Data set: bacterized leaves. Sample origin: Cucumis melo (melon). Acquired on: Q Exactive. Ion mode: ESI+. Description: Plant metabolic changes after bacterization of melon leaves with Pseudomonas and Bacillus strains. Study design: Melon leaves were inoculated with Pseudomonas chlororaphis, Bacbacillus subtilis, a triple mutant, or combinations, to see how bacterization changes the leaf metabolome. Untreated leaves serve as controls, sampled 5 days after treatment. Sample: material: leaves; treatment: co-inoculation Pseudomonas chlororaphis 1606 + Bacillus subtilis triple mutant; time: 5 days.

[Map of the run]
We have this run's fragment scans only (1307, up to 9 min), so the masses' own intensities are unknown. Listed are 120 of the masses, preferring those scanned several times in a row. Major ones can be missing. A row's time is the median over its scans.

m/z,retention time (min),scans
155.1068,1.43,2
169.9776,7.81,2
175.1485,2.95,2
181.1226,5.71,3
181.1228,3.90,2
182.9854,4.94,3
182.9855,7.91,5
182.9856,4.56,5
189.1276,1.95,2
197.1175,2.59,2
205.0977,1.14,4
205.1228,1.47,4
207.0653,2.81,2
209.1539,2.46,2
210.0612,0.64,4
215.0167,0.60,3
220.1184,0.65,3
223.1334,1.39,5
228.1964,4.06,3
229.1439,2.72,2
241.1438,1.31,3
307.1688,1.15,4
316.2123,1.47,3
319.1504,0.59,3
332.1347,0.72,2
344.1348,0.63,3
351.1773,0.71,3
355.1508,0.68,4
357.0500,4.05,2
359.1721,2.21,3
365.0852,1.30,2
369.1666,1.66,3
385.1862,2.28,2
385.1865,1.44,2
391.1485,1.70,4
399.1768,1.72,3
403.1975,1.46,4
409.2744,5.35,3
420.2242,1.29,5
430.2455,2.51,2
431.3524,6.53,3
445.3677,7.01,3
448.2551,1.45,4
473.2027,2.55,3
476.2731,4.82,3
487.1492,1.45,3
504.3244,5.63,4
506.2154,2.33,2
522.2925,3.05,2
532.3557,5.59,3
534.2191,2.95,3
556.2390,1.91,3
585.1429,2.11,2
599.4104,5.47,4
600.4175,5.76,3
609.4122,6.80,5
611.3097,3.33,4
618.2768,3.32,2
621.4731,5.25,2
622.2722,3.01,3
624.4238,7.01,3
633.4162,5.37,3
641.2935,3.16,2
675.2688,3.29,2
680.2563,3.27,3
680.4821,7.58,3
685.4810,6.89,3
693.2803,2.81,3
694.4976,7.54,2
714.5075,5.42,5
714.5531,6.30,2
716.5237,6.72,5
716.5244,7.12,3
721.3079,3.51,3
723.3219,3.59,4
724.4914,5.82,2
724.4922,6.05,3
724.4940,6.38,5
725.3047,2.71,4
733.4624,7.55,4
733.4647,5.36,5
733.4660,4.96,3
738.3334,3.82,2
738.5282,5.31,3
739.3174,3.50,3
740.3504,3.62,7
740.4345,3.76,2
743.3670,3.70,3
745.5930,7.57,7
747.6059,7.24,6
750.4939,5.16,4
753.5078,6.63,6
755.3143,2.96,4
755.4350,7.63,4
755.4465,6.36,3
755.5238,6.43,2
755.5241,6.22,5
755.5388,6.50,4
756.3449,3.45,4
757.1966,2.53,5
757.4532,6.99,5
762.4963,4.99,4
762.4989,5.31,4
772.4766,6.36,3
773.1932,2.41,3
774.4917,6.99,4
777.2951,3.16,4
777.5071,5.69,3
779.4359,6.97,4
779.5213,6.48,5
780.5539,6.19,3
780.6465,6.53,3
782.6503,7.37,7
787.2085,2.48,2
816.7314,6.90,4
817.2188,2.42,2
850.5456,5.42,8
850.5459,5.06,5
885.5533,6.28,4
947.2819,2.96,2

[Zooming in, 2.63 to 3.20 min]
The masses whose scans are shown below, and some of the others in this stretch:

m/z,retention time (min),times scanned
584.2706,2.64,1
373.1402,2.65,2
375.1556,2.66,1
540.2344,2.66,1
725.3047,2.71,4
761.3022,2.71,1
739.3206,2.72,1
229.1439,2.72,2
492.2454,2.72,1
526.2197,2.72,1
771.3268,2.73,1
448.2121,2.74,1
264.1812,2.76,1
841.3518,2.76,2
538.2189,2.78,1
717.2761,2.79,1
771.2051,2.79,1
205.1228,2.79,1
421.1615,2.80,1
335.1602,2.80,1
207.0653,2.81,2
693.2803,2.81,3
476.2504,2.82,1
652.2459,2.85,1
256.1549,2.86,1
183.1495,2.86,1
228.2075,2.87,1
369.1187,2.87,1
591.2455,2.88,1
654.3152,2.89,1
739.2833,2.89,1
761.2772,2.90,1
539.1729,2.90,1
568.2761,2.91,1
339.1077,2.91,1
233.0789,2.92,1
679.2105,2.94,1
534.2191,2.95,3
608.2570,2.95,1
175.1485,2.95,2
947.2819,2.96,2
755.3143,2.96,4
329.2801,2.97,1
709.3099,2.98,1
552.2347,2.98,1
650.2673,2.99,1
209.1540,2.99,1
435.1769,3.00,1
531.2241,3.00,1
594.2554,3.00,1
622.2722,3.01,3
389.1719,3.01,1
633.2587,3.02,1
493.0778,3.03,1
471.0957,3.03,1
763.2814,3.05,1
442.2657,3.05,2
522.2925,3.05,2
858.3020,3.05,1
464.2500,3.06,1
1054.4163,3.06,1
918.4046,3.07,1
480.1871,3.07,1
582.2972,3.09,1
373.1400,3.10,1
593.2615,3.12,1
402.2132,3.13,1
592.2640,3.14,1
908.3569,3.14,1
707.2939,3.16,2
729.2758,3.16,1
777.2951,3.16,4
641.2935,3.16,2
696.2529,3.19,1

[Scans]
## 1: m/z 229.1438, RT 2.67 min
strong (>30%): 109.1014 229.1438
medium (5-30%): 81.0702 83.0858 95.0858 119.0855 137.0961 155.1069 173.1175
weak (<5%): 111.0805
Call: Ion C12H21O4+, likely [M+H]+ of C12H20O4; structure open. (p = 0.92).
Assigned peaks: m/z 81.0702 C6H9+; m/z 83.0858 C6H11+; m/z 95.0858 C7H11+; m/z 109.1014 C8H13+; m/z 111.0805 C7H11O+; m/z 119.0855 C9H11+; m/z 137.0961 C9H13O+ (loss of C3H8O3); m/z 155.1069 C9H15O2+ (loss of C3H6O2); m/z 173.1175 C9H17O3+ (loss of C3H4O); m/z 229.1438 precursor

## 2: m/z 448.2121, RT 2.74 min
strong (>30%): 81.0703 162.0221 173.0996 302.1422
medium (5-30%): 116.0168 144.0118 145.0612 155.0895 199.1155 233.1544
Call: Ion C19H34N3O7S+, likely [M+H]+ of C19H33N3O7S; structure open. (p = 0.97). Likely class: Carboxylic acids and derivatives.
Assigned peaks: m/z 81.0703 C6H9+; m/z 116.0168 C4H6NOS+; m/z 144.0118 C5H6NO2S+; m/z 145.0612 C5H9N2O3+; m/z 155.0895 C9H15S+; m/z 162.0221 C5H8NO3S+; m/z 173.0996 C9H17OS+; m/z 199.1155 C11H19OS+; m/z 233.1544 C15H21O2+; m/z 302.1422 C14H24NO4S+

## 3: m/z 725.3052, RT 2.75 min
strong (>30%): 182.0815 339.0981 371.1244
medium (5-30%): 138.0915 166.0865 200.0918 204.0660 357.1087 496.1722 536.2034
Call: By mass alone: 138.0915 C8H12NO+.

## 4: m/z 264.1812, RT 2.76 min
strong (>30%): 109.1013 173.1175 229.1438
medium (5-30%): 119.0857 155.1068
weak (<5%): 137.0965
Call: Tentatively the lipid MG 9:1;O (C12H22O5, [M+NH4]+). (p = 0.57).
Assigned peaks: m/z 109.1013 C8H13+; m/z 119.0857 C9H11+; m/z 137.0965 C9H13O+; m/z 155.1068 C9H15O2+; m/z 173.1175 C9H17O3+ (loss of C3H9NO2); m/z 229.1438 C12H21O4+ (loss of H2O + NH3)

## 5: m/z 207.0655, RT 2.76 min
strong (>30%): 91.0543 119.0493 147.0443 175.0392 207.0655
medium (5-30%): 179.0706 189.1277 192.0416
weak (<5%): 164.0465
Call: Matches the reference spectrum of Sinapic acid. Formula C11H12O5, ion [M+H-H2O]+, structure COc1cc(C=CC(=O)O)cc(OC)c1O.
Assigned peaks: m/z 91.0543 C7H7+ benzyl/tropylium; m/z 119.0493 C8H7O+ (loss of C3H4O3); m/z 147.0443 C9H7O2+ coumaroyl acylium; m/z 175.0392 C10H7O3+ (loss of CH4O); m/z 179.0706 C10H11O3+ (loss of CO); m/z 207.0655 precursor

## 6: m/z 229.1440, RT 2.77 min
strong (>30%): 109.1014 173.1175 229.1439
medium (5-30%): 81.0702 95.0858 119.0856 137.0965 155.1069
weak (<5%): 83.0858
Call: Appears at about the same time as scan 4, and the two masses fit one molecule, C12H22O5, as [M+NH4]+ there and [M+H-H2O]+ here. So this ion is probably C12H21O4+.
Assigned peaks: m/z 81.0702 C6H9+; m/z 83.0858 C6H11+; m/z 95.0858 C7H11+; m/z 109.1014 C8H13+; m/z 119.0856 C9H11+; m/z 137.0965 C9H13O+ (loss of C3H8O3); m/z 155.1069 C9H15O2+ (loss of C3H6O2); m/z 173.1175 C9H17O3+ (loss of C3H4O); m/z 229.1439 precursor

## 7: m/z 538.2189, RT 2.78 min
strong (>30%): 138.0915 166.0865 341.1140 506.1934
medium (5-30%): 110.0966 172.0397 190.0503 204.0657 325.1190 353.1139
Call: Ion C28H32N3O8+, likely [M+H]+ of C28H31N3O8; structure open. (p = 0.82).
Assigned peaks: m/z 110.0966 C7H12N+; m/z 138.0915 C8H12NO+; m/z 166.0865 C9H12NO2+; m/z 172.0397 C10H6NO2+; m/z 190.0503 C10H8NO3+; m/z 204.0657 C11H10NO3+; m/z 325.1190 C18H17N2O4+; m/z 341.1140 C18H17N2O5+; m/z 353.1139 C19H17N2O5+; m/z 506.1934 C27H28N3O7+ (loss of CH4O)

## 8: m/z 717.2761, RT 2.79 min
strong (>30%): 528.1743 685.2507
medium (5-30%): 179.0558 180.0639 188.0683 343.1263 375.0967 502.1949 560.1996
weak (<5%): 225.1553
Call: Ion C35H42N4NaO11+, likely [M+Na]+ of C35H42N4O11; structure open. Another ion of the same compound would help confirm this. (p = 0.87).
Assigned peaks: m/z 180.0639 C7H11NNaO3+; m/z 188.0683 C9H11NNaO2+; m/z 225.1553 C7H21N4O4+; m/z 502.1949 C26H29N3NaO6+; m/z 528.1743 C27H27N3NaO7+; m/z 560.1996 C28H31N3NaO8+; m/z 685.2507 C34H38N4NaO10+ (loss of CH4O)

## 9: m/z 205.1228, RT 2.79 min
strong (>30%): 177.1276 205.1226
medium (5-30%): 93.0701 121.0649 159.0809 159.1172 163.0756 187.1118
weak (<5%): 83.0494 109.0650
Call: The ion is C13H17O2+. (p = 1.00).
Assigned peaks: m/z 83.0494 C5H7O+; m/z 93.0701 C7H9+; m/z 109.0650 C7H9O+ (loss of C6H8O); m/z 121.0649 C8H9O+ (loss of C5H8O); m/z 159.0809 C11H11O+ (loss of C2H6O); m/z 159.1172 C12H15+ (loss of CH2O2); m/z 163.0756 C10H11O2+ (loss of C3H6); m/z 177.1276 C12H17O+ (loss of CO); m/z 187.1118 C13H15O+ (loss of H2O); m/z 205.1226 precursor

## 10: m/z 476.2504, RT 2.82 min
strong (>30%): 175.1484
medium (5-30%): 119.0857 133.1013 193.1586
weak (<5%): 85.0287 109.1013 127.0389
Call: Ion C22H38NO10+, likely [M+NH4]+ of C22H34O10; structure open. (p = 0.96).
Assigned peaks: m/z 85.0287 C4H5O2+; m/z 109.1013 C8H13+; m/z 119.0857 C9H11+; m/z 127.0389 C6H7O3+; m/z 133.1013 C10H13+; m/z 175.1484 C13H19+; m/z 193.1586 C13H21O+
Chance of each structure for C22H34O10 [M+NH4]+: CC1=CC(=O)CC(C)(C)C1CCC(C)OC1OC(COC(=O)CC(=O)O)C(O)C(O)C1O: 0.26; other: 0.74

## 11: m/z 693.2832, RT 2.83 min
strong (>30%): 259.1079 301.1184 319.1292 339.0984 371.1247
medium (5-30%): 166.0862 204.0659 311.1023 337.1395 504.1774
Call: Unknown.

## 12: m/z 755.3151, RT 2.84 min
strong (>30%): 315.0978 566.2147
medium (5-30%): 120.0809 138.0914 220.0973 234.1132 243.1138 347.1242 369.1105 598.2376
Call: By mass alone: 138.0914 C8H12NO+, 120.0809 C8H10N+. Possible markers: 120.0809 (phenylalanine immonium).

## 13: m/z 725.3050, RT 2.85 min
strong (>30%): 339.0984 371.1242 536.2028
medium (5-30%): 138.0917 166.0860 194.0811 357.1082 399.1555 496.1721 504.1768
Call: By mass alone: 138.0917 C8H12NO+. Candidate ion formulas, none certain: C39H46N2NaO10+, score 0.09.

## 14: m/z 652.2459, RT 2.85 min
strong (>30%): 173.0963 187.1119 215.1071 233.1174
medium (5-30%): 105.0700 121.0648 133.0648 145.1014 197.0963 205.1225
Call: Ion C27H42NO17+, likely [M+NH4]+ of C27H38O17; structure open. (p = 0.80).
Assigned peaks: m/z 105.0700 C8H9+; m/z 121.0648 C8H9O+; m/z 133.0648 C9H9O+; m/z 145.1014 C11H13+; m/z 173.0963 C12H13O+; m/z 187.1119 C13H15O+; m/z 197.0963 C14H13O+; m/z 205.1225 C13H17O2+; m/z 215.1071 C14H15O2+; m/z 233.1174 C14H17O3+

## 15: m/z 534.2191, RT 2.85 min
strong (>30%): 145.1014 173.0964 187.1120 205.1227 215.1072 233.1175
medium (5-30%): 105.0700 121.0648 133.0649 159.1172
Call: Ion C23H36NO13+, likely [M+NH4]+ of C23H32O13; structure open. (p = 1.00).
Assigned peaks: m/z 105.0700 C8H9+; m/z 121.0648 C8H9O+; m/z 133.0649 C9H9O+; m/z 145.1014 C11H13+; m/z 159.1172 C12H15+; m/z 173.0964 C12H13O+; m/z 187.1120 C13H15O+; m/z 205.1227 C13H17O2+; m/z 215.1072 C14H15O2+; m/z 233.1175 C14H17O3+

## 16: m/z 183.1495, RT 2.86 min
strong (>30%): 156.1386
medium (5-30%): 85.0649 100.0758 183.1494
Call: The ion is C10H19N2O+. (p = 1.00).
Assigned peaks: m/z 85.0649 C5H9O+ (loss of C5H10N2); m/z 100.0758 C5H10NO+ (loss of C5H9N); m/z 156.1386 C9H18NO+ (loss of HCN); m/z 183.1494 precursor

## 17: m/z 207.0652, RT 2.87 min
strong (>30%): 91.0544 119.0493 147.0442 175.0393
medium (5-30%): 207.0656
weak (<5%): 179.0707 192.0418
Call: The ion is C11H11O4+. (p = 1.00).
Assigned peaks: m/z 91.0544 C7H7+; m/z 119.0493 C8H7O+ (loss of C3H4O3); m/z 147.0442 C9H7O2+ (loss of C2H4O2); m/z 175.0393 C10H7O3+ (loss of CH4O); m/z 179.0707 C10H11O3+ (loss of CO); m/z 207.0656 precursor

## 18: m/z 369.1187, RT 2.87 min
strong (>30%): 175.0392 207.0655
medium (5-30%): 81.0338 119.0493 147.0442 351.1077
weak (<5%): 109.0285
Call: The ion is C17H21O9+. (p = 1.00).
Assigned peaks: m/z 81.0338 C5H5O+; m/z 109.0285 C6H5O2+; m/z 119.0493 C8H7O+; m/z 147.0442 C9H7O2+; m/z 175.0392 C10H7O3+; m/z 207.0655 C11H11O4+; m/z 351.1077 C17H19O8+ (loss of H2O)

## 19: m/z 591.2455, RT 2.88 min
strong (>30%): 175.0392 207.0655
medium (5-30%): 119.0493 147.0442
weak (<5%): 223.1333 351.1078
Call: The ion is C30H39O12+. (p = 1.00).
Assigned peaks: m/z 119.0493 C8H7O+; m/z 147.0442 C9H7O2+; m/z 175.0392 C10H7O3+; m/z 207.0655 C11H11O4+; m/z 223.1333 C13H19O3+; m/z 351.1078 C17H19O8+

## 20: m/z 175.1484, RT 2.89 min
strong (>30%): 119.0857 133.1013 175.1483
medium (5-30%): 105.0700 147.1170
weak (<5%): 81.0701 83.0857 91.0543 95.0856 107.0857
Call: The ion is C13H19+. (p = 1.00).
Assigned peaks: m/z 81.0701 C6H9+ (loss of C7H10); m/z 83.0857 C6H11+ (loss of C7H8); m/z 91.0543 C7H7+ (loss of C6H12); m/z 95.0856 C7H11+ (loss of C6H8); m/z 105.0700 C8H9+ (loss of C5H10); m/z 107.0857 C8H11+ (loss of C5H8); m/z 119.0857 C9H11+ (loss of C4H8); m/z 133.1013 C10H13+ (loss of C3H6); m/z 147.1170 C11H15+ (loss of C2H4); m/z 175.1483 precursor

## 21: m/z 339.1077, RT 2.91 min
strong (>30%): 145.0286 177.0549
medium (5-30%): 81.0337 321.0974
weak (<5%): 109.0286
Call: The ion is C16H19O8+. (p = 1.00). Likely class: Cinnamic acids and derivatives.
Assigned peaks: m/z 81.0337 C5H5O+; m/z 109.0286 C6H5O2+; m/z 145.0286 C9H5O2+; m/z 177.0549 C10H9O3+; m/z 321.0974 C16H17O7+ (loss of H2O)

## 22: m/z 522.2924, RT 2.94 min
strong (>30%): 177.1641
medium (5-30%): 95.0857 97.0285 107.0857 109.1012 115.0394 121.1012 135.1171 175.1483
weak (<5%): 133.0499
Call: Ion C24H44NO11+, likely [M+NH4]+ of C24H40O11; structure open. (p = 0.99).
Assigned peaks: m/z 95.0857 C7H11+; m/z 97.0285 C5H5O2+; m/z 107.0857 C8H11+; m/z 109.1012 C8H13+; m/z 115.0394 C5H7O3+; m/z 121.1012 C9H13+; m/z 133.0499 C5H9O4+; m/z 135.1171 C10H15+; m/z 175.1483 C13H19+; m/z 177.1641 C13H21+

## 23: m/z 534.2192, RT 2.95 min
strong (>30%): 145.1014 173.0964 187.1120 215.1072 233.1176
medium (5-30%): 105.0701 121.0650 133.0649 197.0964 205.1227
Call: Ion C23H36NO13+, likely [M+NH4]+ of C23H32O13; structure open. (p = 1.00).
Assigned peaks: m/z 105.0701 C8H9+; m/z 121.0650 C8H9O+; m/z 133.0649 C9H9O+; m/z 145.1014 C11H13+; m/z 173.0964 C12H13O+; m/z 187.1120 C13H15O+; m/z 197.0964 C14H13O+; m/z 205.1227 C13H17O2+; m/z 215.1072 C14H15O2+; m/z 233.1176 C14H17O3+

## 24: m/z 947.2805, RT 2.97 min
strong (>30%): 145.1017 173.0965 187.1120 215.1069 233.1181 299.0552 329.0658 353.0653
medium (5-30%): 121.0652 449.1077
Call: By mass alone: 145.1017 C11H13+, 121.0652 C8H9O+.

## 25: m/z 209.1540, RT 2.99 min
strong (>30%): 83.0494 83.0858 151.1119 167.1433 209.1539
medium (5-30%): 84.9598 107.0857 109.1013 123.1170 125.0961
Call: The ion is C13H21O2+. (p = 1.00).
Assigned peaks: m/z 83.0494 C5H7O+; m/z 83.0858 C6H11+; m/z 107.0857 C8H11+; m/z 109.1013 C8H13+; m/z 123.1170 C9H15+ (loss of C4H6O2); m/z 125.0961 C8H13O+ (loss of C5H8O); m/z 151.1119 C10H15O+ (loss of C3H6O); m/z 167.1433 C11H19O+ (loss of C2H2O); m/z 209.1539 precursor

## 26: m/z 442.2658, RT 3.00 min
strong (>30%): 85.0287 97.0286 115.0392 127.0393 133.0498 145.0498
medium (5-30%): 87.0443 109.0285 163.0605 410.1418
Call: Neutral formula C19H36O10 ([M+NH4]+); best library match 2-octoxy-6-[[(2S,3R,4S,5R)-3,4,5-trihydroxyoxan-2-yl]oxymethyl]oxane-3,4,5-triol, SMILES CCCCCCCCOC1OC(COC2OCC(O)C(O)C2O)C(O)C(O)C1O. Stereochemistry is not determined.
Assigned peaks: m/z 85.0287 C4H5O2+; m/z 87.0443 C4H7O2+; m/z 97.0286 C5H5O2+; m/z 109.0285 C6H5O2+; m/z 115.0392 C5H7O3+; m/z 127.0393 C6H7O3+; m/z 133.0498 C5H9O4+; m/z 145.0498 C6H9O4+; m/z 163.0605 C6H11O5+

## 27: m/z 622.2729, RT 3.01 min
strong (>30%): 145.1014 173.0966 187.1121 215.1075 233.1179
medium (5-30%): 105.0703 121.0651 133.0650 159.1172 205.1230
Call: Best ion formula, uncertain: C27H44NO15+. (p = 0.51).
Assigned peaks: m/z 105.0703 C8H9+; m/z 121.0651 C8H9O+; m/z 133.0650 C9H9O+; m/z 145.1014 C11H13+; m/z 159.1172 C12H15+; m/z 173.0966 C12H13O+; m/z 187.1121 C13H15O+; m/z 205.1230 C13H17O2+; m/z 215.1075 C14H15O2+; m/z 233.1179 C14H17O3+

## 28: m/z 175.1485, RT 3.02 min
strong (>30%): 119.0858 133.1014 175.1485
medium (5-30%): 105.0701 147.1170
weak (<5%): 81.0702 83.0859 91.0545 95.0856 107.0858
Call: The ion is C13H19+. (p = 1.00).
Assigned peaks: m/z 81.0702 C6H9+ (loss of C7H10); m/z 83.0859 C6H11+ (loss of C7H8); m/z 91.0545 C7H7+ (loss of C6H12); m/z 95.0856 C7H11+ (loss of C6H8); m/z 105.0701 C8H9+ (loss of C5H10); m/z 107.0858 C8H11+ (loss of C5H8); m/z 119.0858 C9H11+ (loss of C4H8); m/z 133.1014 C10H13+ (loss of C3H6); m/z 147.1170 C11H15+ (loss of C2H4); m/z 175.1485 precursor

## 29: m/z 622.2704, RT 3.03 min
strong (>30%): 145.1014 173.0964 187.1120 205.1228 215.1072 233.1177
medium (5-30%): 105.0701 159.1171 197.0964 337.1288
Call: Best ion formula, uncertain: C27H44NO15+. (p = 0.51).
Assigned peaks: m/z 105.0701 C8H9+; m/z 145.1014 C11H13+; m/z 159.1171 C12H15+; m/z 173.0964 C12H13O+; m/z 187.1120 C13H15O+; m/z 197.0964 C14H13O+; m/z 205.1228 C13H17O2+; m/z 215.1072 C14H15O2+; m/z 233.1177 C14H17O3+; m/z 337.1288 C17H21O7+

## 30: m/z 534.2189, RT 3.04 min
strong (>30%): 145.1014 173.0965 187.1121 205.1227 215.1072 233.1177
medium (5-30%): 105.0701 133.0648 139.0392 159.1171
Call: Ion C23H36NO13+, likely [M+NH4]+ of C23H32O13; structure open. (p = 0.97).
Assigned peaks: m/z 105.0701 C8H9+; m/z 133.0648 C9H9O+; m/z 139.0392 C7H7O3+; m/z 145.1014 C11H13+; m/z 159.1171 C12H15+; m/z 173.0965 C12H13O+; m/z 187.1121 C13H15O+; m/z 205.1227 C13H17O2+; m/z 215.1072 C14H15O2+; m/z 233.1177 C14H17O3+

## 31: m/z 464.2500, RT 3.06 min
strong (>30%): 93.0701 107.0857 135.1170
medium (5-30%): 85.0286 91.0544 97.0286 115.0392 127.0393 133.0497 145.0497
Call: [M+NH4]+ of C21H34O10; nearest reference CC1(C)C2CC=C(COC3OC(COC4OCC(O)(CO)C4O)C(O)C(O)C3O)C1C2, or a close isomer.
Assigned peaks: m/z 85.0286 C4H5O2+; m/z 91.0544 C7H7+; m/z 93.0701 C7H9+; m/z 97.0286 C5H5O2+; m/z 107.0857 C8H11+; m/z 115.0392 C5H7O3+; m/z 127.0393 C6H7O3+; m/z 133.0497 C5H9O4+; m/z 135.1170 C10H15+; m/z 145.0497 C6H9O4+

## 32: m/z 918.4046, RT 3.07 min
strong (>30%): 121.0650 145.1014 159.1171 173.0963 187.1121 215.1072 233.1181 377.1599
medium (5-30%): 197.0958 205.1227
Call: By mass alone: 159.1171 C12H15+, 145.1014 C11H13+, 121.0650 C8H9O+.

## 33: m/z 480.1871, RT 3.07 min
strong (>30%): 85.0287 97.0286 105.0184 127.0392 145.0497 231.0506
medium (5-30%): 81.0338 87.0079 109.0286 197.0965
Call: Ion C23H30NO10+, likely [M+NH4]+ of C23H26O10; structure open. (p = 0.97).
Assigned peaks: m/z 81.0338 C5H5O+; m/z 85.0287 C4H5O2+; m/z 87.0079 C3H3O3+; m/z 97.0286 C5H5O2+; m/z 105.0184 C3H5O4+; m/z 109.0286 C6H5O2+; m/z 127.0392 C6H7O3+; m/z 145.0497 C6H9O4+; m/z 197.0965 C14H13O+; m/z 231.0506 C9H11O7+
Chance of each structure for C23H26O10 [M+NH4]+: O=C(O)CC(=O)OCC1OC(OC(c2ccccc2)C(O)c2ccccc2)C(O)C(O)C1O (in silico): 0.16; other: 0.84

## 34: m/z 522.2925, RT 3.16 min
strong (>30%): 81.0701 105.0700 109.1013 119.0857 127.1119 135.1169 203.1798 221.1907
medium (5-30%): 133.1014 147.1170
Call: Ion C24H44NO11+, likely [M+NH4]+ of C24H40O11; structure open. (p = 0.95).
Assigned peaks: m/z 81.0701 C6H9+; m/z 105.0700 C8H9+; m/z 109.1013 C8H13+; m/z 119.0857 C9H11+; m/z 127.1119 C8H15O+; m/z 133.1014 C10H13+; m/z 135.1169 C10H15+; m/z 147.1170 C11H15+; m/z 203.1798 C15H23+; m/z 221.1907 C15H25O+

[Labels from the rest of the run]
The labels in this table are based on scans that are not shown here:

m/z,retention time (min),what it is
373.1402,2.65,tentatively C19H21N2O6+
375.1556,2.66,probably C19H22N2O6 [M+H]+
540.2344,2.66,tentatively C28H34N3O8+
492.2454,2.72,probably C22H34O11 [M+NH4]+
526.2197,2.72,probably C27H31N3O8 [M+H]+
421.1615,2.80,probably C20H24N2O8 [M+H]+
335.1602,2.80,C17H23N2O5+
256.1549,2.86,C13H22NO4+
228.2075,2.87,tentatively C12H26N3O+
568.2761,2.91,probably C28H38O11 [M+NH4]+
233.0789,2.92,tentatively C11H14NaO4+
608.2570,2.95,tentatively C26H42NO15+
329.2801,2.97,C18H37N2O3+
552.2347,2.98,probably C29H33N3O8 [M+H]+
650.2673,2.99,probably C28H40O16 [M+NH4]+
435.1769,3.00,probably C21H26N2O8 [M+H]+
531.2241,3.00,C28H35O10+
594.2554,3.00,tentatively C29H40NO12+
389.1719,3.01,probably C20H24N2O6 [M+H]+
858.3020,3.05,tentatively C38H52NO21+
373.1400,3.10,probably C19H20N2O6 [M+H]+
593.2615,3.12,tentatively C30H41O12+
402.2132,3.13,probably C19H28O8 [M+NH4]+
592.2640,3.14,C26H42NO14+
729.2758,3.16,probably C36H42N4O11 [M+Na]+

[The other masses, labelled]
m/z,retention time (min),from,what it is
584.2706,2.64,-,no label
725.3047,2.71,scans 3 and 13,no label
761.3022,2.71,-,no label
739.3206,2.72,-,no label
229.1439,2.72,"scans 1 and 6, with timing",probably [M+H-H2O]+ of the molecule that gives 264.1812 (tentatively MG 9:1;O)
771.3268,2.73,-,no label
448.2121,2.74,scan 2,probably C19H33N3O7S [M+H]+
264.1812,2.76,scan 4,"tentatively MG 9:1;O, C12H22O5 [M+NH4]+"
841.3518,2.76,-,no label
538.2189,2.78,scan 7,probably C28H31N3O8 [M+H]+
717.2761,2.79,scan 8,probably C35H42N4O11 [M+Na]+
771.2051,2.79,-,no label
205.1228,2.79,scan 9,C13H17O2+
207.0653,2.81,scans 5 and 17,"putatively Sinapic acid, C11H12O5 [M+H-H2O]+"
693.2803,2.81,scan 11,no label
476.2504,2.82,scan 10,probably C22H34O10 [M+NH4]+
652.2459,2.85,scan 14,probably C27H38O17 [M+NH4]+
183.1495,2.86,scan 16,C10H19N2O+
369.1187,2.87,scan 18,C17H21O9+
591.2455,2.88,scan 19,C30H39O12+
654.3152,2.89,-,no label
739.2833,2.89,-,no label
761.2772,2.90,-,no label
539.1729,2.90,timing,probably [M+Na]+ of the molecule that gives 534.2191 (C23H32O13)
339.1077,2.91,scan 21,C16H19O8+
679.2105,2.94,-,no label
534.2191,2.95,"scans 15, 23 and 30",probably C23H32O13 [M+NH4]+
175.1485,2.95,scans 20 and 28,C13H19+
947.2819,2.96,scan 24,no label
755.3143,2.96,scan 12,no label
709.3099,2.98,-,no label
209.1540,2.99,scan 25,C13H21O2+
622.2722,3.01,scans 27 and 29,tentatively C27H44NO15+
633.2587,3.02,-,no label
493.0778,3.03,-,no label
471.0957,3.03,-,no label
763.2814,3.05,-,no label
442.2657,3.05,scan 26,"putatively 2-octoxy-6-[[(2S,3R,4S,5R)-3,4,5-trihydroxyoxan-2-yl]oxymethyl]oxane-3,4,5-triol or an isomer, C19H36O10 [M+NH4]+"
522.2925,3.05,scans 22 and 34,probably C24H40O11 [M+NH4]+
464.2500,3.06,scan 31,"tentatively CC1(C)C2CC=C(COC3OC(COC4OCC(O)(CO)C4O)C(O)C(O)C3O)C1C2 or an isomer, C21H34O10 [M+NH4]+"
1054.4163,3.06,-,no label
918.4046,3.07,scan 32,no label
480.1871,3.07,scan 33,probably C23H26O10 [M+NH4]+
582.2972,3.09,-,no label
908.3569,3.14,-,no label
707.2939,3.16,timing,probably [M+H]+ of the molecule that gives 729.2758 (C36H42N4O11)
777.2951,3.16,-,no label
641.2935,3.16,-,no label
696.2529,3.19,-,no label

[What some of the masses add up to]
- At 2.76 min, 2 masses probably come from one molecule, tentatively MG 9:1;O (C12H22O5): 264.1812 [M+NH4]+ and 229.1439 [M+H-H2O]+.
- At 2.95 min, 2 masses probably come from one molecule, C23H32O13: 534.2191 [M+NH4]+ and 539.1729 [M+Na]+.
- At 3.16 min, 2 masses probably come from one molecule, C36H42N4O11: 729.2758 [M+Na]+ and 707.2939 [M+H]+.